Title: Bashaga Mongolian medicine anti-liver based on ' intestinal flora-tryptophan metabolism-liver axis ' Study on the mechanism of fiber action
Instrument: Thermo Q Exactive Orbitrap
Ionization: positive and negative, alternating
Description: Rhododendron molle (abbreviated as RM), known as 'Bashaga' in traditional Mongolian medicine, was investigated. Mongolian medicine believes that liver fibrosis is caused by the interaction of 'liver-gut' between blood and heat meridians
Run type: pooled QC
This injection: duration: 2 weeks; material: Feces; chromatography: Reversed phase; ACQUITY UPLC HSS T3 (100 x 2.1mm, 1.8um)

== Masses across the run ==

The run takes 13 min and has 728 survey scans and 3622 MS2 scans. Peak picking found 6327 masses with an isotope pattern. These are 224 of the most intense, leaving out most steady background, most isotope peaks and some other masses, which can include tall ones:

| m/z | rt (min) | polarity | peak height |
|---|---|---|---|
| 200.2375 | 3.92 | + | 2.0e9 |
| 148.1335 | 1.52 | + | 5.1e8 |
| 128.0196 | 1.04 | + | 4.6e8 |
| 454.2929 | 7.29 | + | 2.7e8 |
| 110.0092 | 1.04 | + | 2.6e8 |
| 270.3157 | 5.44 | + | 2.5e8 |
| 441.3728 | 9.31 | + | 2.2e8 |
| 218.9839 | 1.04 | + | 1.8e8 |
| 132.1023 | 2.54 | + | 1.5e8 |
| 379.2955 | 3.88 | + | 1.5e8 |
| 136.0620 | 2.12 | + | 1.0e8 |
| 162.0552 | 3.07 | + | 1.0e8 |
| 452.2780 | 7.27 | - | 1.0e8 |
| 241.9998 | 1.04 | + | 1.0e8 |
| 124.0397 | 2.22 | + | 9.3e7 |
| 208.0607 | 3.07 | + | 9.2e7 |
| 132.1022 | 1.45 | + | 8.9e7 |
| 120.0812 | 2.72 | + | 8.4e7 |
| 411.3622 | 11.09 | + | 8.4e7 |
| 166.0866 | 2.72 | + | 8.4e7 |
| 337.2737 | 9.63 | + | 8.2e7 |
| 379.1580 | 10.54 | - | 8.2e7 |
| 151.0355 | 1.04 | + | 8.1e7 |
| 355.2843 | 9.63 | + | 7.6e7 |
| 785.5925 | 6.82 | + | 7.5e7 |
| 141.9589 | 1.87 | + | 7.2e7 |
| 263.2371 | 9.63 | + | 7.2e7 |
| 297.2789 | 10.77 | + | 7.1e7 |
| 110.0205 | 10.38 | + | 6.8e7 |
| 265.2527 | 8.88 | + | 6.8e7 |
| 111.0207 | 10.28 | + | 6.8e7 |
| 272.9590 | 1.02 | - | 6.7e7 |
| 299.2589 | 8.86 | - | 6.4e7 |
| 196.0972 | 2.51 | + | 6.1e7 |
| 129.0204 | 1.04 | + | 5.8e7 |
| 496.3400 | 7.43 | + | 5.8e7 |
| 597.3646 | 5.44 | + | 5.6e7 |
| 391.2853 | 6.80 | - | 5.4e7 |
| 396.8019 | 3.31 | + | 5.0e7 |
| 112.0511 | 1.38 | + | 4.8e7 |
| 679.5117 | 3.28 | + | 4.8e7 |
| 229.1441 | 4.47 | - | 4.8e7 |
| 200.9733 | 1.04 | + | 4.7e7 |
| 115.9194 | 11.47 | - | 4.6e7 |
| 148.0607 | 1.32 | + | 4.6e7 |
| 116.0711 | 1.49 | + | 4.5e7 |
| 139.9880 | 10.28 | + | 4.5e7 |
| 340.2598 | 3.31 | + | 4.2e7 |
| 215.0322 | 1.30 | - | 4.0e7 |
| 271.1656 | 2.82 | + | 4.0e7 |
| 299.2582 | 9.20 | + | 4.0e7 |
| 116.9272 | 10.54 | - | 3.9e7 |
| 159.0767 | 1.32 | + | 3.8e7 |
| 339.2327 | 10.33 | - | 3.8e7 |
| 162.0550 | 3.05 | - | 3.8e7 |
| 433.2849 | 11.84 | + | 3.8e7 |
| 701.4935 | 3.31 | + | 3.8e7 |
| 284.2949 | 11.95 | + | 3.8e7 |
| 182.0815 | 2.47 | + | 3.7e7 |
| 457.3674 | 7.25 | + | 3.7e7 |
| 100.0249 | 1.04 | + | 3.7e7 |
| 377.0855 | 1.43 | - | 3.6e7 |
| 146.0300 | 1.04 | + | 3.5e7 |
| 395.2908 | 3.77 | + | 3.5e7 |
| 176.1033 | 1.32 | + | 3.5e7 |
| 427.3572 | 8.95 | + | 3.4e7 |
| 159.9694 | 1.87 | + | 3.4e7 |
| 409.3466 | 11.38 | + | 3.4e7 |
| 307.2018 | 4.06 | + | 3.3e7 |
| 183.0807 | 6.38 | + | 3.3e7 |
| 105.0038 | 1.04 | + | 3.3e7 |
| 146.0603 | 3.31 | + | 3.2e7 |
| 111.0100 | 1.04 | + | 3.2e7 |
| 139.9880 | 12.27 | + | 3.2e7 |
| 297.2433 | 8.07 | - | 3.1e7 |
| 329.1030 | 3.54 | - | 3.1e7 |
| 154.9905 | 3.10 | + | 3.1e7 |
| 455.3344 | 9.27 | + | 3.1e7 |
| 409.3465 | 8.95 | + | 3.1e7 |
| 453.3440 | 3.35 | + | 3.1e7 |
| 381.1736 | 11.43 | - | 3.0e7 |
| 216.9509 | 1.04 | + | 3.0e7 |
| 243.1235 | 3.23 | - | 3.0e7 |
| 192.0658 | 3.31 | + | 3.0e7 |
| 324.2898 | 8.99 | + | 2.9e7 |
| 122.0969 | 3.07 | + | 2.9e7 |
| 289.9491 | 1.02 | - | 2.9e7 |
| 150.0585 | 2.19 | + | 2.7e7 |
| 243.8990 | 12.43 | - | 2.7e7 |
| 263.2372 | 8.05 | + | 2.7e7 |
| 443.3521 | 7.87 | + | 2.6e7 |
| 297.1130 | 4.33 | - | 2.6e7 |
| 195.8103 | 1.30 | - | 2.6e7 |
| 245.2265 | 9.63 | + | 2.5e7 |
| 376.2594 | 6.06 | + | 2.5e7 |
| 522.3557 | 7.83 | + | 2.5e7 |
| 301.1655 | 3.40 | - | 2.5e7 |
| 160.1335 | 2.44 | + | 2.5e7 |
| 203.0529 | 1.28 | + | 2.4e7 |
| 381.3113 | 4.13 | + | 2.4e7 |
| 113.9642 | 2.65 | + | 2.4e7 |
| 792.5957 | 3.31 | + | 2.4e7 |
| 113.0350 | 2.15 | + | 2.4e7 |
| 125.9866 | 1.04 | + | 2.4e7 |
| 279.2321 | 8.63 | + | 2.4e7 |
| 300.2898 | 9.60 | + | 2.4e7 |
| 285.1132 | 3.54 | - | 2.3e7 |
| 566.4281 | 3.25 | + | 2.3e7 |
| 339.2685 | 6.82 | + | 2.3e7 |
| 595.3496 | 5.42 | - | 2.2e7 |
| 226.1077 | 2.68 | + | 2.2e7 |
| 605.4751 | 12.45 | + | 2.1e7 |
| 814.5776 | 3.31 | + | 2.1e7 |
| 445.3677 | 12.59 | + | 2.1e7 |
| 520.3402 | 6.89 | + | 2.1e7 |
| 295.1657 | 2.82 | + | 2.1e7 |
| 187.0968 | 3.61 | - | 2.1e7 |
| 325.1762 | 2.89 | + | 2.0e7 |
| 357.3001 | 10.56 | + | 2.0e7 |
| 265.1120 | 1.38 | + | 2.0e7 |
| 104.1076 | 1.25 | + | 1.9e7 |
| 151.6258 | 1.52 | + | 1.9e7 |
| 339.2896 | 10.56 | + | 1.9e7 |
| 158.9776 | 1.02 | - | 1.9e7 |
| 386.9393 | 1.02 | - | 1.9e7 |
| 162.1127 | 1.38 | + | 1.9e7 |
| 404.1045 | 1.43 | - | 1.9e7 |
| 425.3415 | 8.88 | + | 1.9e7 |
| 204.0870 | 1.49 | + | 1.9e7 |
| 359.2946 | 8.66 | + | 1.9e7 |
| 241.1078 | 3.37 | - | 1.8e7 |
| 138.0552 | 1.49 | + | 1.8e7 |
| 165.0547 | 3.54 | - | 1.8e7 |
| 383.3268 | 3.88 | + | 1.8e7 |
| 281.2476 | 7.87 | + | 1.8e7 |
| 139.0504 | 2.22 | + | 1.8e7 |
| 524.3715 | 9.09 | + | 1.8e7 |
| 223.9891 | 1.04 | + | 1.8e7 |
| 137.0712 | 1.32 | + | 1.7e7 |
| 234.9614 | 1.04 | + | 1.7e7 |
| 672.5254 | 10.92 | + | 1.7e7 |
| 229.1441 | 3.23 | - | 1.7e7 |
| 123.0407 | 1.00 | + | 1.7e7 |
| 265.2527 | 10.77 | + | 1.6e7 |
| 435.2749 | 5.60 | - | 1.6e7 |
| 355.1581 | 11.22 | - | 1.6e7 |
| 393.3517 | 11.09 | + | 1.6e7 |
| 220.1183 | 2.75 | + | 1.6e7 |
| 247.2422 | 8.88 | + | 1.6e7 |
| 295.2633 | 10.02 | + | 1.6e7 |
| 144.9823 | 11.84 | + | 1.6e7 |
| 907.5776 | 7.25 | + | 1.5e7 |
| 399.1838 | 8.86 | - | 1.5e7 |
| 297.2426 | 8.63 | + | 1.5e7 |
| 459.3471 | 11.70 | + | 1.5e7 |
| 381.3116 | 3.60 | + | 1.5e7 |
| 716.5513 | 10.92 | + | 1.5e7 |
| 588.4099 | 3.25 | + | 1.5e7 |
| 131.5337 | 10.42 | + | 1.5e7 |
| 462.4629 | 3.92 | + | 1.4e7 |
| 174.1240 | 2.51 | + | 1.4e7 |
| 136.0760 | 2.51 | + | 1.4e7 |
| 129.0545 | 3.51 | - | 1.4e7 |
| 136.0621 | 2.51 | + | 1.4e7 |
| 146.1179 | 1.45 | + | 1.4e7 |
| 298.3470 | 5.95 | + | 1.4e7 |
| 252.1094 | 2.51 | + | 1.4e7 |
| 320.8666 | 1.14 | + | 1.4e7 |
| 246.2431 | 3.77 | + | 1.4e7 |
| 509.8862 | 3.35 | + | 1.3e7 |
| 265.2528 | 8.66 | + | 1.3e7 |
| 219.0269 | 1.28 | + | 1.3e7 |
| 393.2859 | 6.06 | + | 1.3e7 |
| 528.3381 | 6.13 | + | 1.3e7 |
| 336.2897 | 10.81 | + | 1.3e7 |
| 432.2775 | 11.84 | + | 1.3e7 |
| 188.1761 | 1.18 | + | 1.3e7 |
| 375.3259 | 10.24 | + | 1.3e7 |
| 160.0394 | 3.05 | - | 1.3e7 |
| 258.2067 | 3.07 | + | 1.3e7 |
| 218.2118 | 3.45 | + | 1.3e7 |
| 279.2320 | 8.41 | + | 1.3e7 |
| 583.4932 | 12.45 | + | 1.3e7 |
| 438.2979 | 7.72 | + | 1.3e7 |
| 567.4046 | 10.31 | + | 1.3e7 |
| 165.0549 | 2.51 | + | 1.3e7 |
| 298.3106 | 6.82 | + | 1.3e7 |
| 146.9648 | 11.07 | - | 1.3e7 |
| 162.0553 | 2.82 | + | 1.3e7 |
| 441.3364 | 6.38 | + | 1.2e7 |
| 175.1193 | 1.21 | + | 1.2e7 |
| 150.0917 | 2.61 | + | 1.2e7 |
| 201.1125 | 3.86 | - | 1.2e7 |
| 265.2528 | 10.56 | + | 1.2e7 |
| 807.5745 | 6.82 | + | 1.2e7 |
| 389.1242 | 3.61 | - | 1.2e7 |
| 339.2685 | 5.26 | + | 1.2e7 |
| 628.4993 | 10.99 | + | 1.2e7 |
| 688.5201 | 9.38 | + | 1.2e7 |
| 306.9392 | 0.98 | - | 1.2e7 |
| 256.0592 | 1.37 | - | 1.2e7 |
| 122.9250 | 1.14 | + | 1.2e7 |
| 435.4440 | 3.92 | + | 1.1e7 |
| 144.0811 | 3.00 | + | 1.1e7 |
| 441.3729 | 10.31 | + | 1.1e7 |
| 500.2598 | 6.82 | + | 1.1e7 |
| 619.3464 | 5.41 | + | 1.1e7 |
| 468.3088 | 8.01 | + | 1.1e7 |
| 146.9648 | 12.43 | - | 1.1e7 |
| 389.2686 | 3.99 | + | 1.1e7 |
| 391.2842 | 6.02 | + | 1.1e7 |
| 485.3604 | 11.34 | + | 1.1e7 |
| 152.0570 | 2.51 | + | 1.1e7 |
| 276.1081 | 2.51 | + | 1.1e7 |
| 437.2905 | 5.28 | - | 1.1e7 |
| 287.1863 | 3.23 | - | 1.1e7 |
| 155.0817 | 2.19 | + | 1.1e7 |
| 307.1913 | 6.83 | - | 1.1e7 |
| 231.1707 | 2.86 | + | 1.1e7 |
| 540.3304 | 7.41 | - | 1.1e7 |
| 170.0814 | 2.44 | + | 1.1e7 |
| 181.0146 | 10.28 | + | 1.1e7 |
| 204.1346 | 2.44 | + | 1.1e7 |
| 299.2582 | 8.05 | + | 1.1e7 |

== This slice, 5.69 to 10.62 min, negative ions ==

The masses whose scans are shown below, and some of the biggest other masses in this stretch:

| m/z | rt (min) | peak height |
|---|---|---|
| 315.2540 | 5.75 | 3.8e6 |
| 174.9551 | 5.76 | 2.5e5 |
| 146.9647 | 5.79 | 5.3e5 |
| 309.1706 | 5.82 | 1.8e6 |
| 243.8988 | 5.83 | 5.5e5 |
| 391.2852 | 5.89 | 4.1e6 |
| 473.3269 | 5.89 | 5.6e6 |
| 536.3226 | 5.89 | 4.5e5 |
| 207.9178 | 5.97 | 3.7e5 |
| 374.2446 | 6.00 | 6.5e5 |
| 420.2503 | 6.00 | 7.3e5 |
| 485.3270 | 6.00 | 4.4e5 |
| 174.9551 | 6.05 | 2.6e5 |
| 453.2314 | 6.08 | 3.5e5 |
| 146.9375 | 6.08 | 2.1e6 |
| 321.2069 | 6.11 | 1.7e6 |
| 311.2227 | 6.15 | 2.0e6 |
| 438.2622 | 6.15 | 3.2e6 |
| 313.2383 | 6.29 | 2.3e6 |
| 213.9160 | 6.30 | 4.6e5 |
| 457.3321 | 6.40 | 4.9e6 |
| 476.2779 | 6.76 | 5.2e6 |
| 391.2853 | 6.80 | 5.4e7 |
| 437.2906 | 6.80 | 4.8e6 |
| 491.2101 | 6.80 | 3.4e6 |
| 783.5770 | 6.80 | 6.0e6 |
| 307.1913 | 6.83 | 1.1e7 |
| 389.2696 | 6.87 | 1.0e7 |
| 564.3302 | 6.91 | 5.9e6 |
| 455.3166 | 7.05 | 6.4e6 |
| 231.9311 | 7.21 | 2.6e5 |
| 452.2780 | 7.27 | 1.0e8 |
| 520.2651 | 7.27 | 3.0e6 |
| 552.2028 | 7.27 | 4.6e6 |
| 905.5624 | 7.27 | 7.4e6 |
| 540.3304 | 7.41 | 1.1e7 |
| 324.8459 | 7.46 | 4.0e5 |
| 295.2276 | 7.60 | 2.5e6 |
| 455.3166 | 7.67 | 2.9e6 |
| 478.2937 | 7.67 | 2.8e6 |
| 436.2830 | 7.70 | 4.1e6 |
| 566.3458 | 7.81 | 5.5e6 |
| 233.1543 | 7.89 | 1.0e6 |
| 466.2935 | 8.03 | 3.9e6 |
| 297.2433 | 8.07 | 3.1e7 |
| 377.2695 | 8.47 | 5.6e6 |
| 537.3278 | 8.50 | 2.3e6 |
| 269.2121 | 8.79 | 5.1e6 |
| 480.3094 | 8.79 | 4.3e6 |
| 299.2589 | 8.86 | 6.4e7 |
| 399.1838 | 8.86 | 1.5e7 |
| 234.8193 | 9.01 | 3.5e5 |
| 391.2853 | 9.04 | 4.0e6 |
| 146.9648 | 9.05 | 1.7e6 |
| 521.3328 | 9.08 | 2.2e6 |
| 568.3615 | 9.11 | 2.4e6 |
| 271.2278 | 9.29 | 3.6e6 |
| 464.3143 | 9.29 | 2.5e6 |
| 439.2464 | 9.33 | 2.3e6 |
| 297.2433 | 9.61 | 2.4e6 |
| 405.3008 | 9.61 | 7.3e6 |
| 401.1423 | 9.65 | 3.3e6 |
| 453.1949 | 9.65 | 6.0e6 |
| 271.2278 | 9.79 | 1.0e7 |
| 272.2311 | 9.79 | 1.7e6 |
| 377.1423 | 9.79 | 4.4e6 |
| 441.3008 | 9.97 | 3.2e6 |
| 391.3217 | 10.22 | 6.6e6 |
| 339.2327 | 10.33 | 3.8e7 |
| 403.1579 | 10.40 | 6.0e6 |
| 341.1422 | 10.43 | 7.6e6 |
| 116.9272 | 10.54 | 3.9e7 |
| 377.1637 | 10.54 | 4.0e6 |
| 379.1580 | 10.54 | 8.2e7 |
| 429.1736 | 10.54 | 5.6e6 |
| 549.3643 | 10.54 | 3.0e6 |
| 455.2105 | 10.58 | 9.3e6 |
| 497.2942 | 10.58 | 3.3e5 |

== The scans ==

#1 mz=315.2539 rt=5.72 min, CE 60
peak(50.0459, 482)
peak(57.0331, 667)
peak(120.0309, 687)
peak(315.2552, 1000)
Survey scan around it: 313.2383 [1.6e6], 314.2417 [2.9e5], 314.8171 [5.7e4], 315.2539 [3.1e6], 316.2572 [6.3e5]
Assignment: Tentative composition C18H35O4-. Much of the strong signal is not assigned to this ion.

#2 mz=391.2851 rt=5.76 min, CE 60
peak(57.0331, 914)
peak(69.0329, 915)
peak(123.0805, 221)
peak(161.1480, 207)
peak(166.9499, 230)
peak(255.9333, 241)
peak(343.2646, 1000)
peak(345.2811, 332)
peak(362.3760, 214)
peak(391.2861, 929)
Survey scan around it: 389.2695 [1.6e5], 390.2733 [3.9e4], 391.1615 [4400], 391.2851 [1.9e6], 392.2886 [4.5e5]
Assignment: Ion formula C24H39O4-; adduct and structure open. Much of the strong signal is not assigned to this ion.

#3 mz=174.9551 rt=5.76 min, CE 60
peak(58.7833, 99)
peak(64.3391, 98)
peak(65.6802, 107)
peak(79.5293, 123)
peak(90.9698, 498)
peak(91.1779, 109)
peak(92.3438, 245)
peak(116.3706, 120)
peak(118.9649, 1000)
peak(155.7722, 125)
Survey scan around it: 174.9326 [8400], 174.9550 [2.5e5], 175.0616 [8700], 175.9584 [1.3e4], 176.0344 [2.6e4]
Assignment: Reads as inorganic or metal-containing ion. This scan alone may not settle the call.

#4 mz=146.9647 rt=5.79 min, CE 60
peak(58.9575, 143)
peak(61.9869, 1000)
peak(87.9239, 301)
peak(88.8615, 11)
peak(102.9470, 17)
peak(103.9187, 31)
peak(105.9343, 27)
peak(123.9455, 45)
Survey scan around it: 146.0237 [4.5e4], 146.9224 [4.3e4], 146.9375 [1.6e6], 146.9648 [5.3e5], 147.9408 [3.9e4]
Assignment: Reads as inorganic or metal-containing ion. This scan alone may not settle the call. The spectrum may be mixed.

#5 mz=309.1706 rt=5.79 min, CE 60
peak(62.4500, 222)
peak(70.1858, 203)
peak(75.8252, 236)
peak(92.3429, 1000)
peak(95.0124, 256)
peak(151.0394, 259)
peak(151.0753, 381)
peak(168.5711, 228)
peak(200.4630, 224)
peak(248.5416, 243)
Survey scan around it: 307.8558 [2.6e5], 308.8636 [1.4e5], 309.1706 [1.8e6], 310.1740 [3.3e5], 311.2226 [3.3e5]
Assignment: Tentative composition C17H25O5-. This scan alone may not settle the call. Much of the strong signal is not assigned to this ion.

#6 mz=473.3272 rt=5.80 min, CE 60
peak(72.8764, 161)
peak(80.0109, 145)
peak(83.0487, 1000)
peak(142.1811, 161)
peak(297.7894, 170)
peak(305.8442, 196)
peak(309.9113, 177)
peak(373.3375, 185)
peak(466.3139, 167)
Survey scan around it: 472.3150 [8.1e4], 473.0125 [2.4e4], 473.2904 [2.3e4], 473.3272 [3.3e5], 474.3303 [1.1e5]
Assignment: Tentative composition C29H45O5-. Much of the strong signal is not assigned to this ion.

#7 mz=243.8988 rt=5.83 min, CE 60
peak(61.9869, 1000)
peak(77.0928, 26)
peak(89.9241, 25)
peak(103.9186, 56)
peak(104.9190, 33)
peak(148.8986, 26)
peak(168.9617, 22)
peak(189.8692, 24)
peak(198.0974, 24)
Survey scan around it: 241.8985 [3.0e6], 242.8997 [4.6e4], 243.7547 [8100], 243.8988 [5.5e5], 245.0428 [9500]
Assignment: Reads as inorganic or metal-containing ion. This scan alone may not settle the call.

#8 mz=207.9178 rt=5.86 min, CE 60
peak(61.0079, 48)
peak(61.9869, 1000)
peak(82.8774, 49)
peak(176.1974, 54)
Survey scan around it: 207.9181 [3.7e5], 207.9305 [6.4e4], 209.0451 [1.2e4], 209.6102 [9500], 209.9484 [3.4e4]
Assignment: Reads as inorganic or metal-containing ion.

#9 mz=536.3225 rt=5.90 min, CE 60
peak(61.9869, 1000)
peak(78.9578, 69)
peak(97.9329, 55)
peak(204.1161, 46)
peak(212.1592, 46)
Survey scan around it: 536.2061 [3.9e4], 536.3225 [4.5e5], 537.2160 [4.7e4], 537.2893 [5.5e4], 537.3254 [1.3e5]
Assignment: Tentative composition C29H46NO8-. This scan alone may not settle the call.

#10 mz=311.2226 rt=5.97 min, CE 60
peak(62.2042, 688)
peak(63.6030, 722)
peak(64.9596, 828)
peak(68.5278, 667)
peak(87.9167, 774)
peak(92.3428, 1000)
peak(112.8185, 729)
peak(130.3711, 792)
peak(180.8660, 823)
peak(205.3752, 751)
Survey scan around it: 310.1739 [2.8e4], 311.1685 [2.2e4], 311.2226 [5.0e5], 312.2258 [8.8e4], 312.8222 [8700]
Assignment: Tentative composition C18H31O4-. Much of the strong signal is not assigned to this ion.

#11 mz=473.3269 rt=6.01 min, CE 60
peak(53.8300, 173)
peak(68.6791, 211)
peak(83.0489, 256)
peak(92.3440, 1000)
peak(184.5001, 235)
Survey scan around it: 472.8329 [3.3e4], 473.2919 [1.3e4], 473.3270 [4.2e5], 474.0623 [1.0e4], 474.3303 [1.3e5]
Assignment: Tentative composition C29H45O5-. This scan alone may not settle the call. Much of the strong signal is not assigned to this ion.

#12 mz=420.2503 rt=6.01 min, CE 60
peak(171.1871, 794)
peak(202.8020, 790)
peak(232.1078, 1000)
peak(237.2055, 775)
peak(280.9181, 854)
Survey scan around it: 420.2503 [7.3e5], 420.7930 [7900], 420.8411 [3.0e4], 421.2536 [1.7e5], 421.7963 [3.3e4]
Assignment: Tentative composition C22H34N3O5-. This scan alone may not settle the call.

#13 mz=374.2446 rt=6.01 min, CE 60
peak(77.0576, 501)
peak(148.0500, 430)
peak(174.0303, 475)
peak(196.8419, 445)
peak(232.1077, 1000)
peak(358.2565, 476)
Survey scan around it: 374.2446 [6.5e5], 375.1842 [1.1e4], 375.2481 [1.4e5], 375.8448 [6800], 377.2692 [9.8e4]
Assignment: Tentative composition C21H32N3O3-. This ion alone may not settle the call. Much of the strong signal is not assigned to this ion.

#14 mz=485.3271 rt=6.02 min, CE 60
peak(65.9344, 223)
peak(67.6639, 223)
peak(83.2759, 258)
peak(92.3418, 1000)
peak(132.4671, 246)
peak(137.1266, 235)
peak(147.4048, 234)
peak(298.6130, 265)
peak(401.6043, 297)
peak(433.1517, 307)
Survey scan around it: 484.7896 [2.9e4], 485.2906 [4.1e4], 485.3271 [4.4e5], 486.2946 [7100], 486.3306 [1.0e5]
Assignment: Tentative composition C30H45O5-. Much of the strong signal is not assigned to this ion.

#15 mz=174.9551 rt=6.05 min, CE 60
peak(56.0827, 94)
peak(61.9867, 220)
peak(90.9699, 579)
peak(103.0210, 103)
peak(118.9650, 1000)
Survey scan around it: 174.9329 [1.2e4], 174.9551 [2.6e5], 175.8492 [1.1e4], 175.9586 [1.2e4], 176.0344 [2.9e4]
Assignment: Reads as inorganic or metal-containing ion.

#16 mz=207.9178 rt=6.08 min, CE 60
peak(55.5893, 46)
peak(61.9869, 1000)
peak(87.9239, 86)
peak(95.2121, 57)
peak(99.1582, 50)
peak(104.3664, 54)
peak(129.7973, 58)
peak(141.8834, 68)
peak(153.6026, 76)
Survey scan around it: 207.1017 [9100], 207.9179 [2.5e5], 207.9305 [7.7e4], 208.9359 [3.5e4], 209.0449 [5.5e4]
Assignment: Reads as inorganic or metal-containing ion. This scan alone may not settle the call.

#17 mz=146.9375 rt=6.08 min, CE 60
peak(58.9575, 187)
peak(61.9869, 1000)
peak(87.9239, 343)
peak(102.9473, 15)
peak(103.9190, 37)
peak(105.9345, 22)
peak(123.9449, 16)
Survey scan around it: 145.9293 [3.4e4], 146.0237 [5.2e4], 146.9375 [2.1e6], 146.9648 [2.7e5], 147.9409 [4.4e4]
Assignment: Reads as inorganic or metal-containing ion.

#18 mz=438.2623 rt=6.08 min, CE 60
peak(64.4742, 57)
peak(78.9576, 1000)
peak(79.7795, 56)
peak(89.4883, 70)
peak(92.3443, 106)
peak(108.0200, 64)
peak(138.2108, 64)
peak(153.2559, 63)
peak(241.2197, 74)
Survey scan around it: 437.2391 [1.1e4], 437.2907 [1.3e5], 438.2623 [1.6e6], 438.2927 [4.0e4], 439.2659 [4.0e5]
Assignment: Tentative composition C20H41NO7P-.

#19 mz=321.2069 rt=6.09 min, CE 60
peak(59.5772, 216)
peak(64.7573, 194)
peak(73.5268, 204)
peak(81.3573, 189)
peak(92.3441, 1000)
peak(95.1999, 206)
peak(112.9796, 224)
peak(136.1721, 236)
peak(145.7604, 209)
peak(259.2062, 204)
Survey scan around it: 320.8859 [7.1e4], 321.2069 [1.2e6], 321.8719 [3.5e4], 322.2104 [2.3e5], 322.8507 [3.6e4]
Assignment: Tentative composition C19H29O4-. This scan alone may not settle the call. Much of the strong signal is not assigned to this ion.

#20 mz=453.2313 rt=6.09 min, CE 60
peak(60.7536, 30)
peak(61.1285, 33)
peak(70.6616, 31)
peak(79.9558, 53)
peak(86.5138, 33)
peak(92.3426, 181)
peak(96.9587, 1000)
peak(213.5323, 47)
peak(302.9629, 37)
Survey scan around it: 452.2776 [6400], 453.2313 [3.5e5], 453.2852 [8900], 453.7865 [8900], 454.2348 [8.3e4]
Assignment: Tentative composition C24H37O6S-. This scan alone may not settle the call.

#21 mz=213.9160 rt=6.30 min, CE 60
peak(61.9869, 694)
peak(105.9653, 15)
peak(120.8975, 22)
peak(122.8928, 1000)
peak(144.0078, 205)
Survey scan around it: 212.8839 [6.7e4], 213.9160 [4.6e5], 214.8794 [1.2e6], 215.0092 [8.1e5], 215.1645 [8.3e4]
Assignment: Reads as inorganic or metal-containing ion.

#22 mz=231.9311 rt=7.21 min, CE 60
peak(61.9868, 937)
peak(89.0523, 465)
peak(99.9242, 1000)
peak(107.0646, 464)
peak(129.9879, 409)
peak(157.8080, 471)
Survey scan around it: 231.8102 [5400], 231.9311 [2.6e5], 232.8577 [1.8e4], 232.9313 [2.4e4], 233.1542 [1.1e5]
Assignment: Reads as inorganic or metal-containing ion.

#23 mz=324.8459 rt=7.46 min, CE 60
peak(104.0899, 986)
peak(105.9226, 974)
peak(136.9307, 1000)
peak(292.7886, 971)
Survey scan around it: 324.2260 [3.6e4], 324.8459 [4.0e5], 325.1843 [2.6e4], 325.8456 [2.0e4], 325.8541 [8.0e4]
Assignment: Reads as inorganic or metal-containing ion.

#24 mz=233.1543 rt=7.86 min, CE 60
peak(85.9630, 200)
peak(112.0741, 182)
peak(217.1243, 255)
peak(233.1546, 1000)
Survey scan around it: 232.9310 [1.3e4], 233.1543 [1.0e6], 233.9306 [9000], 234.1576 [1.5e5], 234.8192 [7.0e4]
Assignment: Tentative composition C15H21O2-.

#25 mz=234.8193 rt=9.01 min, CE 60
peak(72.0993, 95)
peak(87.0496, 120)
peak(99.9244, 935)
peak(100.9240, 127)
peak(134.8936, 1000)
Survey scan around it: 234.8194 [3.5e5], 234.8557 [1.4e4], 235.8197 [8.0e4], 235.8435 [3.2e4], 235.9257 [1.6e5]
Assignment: Reads as inorganic or metal-containing ion.

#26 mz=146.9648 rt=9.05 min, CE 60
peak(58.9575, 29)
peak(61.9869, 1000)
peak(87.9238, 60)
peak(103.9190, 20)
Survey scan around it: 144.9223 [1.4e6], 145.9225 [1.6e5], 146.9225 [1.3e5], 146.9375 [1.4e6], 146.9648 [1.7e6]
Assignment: Reads as inorganic or metal-containing ion.

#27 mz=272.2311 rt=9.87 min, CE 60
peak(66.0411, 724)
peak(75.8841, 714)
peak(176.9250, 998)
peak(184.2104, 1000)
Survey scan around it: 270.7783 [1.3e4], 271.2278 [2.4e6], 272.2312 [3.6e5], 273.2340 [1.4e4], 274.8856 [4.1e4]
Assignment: Tentative composition C16H31O3-. What was isolated is the M+1 isotope of that ion.

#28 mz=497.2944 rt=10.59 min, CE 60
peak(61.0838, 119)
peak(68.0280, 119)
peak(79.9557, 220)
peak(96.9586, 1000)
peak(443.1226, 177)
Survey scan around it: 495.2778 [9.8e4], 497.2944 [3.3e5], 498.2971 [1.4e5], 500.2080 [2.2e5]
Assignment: Ion formula C27H45O6S-; adduct and structure open. This scan alone may not settle the call.

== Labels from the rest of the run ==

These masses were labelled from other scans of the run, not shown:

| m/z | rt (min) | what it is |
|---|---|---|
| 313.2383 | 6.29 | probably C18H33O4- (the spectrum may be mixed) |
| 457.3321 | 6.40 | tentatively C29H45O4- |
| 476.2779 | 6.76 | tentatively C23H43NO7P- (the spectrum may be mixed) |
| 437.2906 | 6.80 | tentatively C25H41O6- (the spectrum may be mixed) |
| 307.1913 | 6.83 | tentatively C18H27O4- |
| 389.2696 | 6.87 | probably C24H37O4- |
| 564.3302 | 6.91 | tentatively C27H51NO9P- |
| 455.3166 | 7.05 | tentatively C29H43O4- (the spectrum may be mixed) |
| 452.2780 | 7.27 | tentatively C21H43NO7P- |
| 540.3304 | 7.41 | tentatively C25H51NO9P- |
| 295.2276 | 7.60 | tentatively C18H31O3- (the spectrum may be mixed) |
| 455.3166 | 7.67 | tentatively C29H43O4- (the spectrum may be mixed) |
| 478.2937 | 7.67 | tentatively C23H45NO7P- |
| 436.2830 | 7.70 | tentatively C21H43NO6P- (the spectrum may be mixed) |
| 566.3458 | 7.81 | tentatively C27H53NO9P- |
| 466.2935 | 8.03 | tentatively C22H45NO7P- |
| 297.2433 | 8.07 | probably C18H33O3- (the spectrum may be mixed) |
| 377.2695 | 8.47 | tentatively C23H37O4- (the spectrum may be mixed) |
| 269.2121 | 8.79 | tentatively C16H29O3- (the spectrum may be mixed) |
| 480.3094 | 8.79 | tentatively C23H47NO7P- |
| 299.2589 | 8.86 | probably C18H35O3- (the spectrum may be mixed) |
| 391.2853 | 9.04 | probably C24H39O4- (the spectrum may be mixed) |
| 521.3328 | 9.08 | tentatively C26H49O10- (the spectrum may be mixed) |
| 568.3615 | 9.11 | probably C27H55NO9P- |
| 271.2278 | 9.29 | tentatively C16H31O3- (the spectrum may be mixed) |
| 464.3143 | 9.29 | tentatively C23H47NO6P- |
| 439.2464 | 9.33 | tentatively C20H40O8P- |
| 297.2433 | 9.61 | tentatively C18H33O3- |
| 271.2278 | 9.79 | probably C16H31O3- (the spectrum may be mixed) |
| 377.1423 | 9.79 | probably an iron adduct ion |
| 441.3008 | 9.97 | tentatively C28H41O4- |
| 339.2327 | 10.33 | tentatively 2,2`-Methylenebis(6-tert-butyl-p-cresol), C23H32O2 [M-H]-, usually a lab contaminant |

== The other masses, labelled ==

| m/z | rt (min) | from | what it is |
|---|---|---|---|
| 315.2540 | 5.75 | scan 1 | tentatively C18H35O4- (the spectrum may be mixed) |
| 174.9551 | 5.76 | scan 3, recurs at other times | probably an inorganic or metal-containing ion (perhaps background, or a peak's tail) |
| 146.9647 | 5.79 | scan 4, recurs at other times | probably an inorganic or metal-containing ion (perhaps background, or a peak's tail) |
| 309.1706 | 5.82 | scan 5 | tentatively C17H25O5- (the spectrum may be mixed) |
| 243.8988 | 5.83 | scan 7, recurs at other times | probably an inorganic or metal-containing ion (perhaps background, or a peak's tail) |
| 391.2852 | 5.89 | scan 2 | probably C24H39O4- (the spectrum may be mixed) |
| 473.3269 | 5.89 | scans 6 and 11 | tentatively C29H45O5- (the spectrum may be mixed) |
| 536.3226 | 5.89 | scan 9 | tentatively C29H46NO8- |
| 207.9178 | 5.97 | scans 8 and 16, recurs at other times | probably an inorganic or metal-containing ion (perhaps background, or a peak's tail) |
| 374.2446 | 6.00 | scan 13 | tentatively C21H32N3O3- (the spectrum may be mixed) |
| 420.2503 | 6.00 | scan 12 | tentatively C22H34N3O5- |
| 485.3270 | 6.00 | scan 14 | tentatively C30H45O5- (the spectrum may be mixed) |
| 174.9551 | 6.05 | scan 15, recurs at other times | probably an inorganic or metal-containing ion (perhaps background, or a peak's tail) |
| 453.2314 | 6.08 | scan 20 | tentatively C24H37O6S- |
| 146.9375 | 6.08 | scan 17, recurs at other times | probably an inorganic or metal-containing ion (perhaps background, or a peak's tail) |
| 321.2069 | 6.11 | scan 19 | tentatively C19H29O4- (the spectrum may be mixed) |
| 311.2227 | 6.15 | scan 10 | tentatively C18H31O4- (the spectrum may be mixed) |
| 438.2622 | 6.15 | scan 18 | tentatively C20H41NO7P- |
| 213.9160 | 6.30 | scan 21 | probably an inorganic or metal-containing ion |
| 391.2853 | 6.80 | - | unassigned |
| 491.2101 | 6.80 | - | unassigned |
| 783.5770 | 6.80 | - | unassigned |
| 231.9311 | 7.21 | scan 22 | probably an inorganic or metal-containing ion |
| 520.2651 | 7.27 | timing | probably [M-H+HCOONa]- of the molecule that gives 452.2780 (tentatively C21H44NO7P) |
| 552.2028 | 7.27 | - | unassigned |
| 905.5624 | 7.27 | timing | probably [2M-H]- of the molecule that gives 452.2780 (tentatively C21H44NO7P) |
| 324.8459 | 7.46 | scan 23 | probably an inorganic or metal-containing ion |
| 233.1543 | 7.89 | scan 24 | tentatively C15H21O2- |
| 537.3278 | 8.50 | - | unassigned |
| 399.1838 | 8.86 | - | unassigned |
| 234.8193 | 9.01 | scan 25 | probably an inorganic or metal-containing ion |
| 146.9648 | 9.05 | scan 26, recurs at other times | probably an inorganic or metal-containing ion (perhaps background, or a peak's tail) |
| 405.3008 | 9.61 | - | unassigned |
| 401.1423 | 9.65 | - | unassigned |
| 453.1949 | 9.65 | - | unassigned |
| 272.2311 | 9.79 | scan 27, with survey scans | probably an isotope peak of 271.2278 |
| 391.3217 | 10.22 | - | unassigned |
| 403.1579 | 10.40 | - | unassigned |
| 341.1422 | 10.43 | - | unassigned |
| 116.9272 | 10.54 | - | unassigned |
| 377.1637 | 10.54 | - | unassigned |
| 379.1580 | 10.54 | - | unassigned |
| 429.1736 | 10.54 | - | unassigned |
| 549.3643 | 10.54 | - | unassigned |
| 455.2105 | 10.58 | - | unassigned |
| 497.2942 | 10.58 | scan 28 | probably C27H45O6S- |

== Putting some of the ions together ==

- At 7.27 min, 3 masses probably come from one molecule, C21H44NO7P: 452.2780 [M-H]-, 520.2651 [M-H+HCOONa]- and 905.5624 [2M-H]-.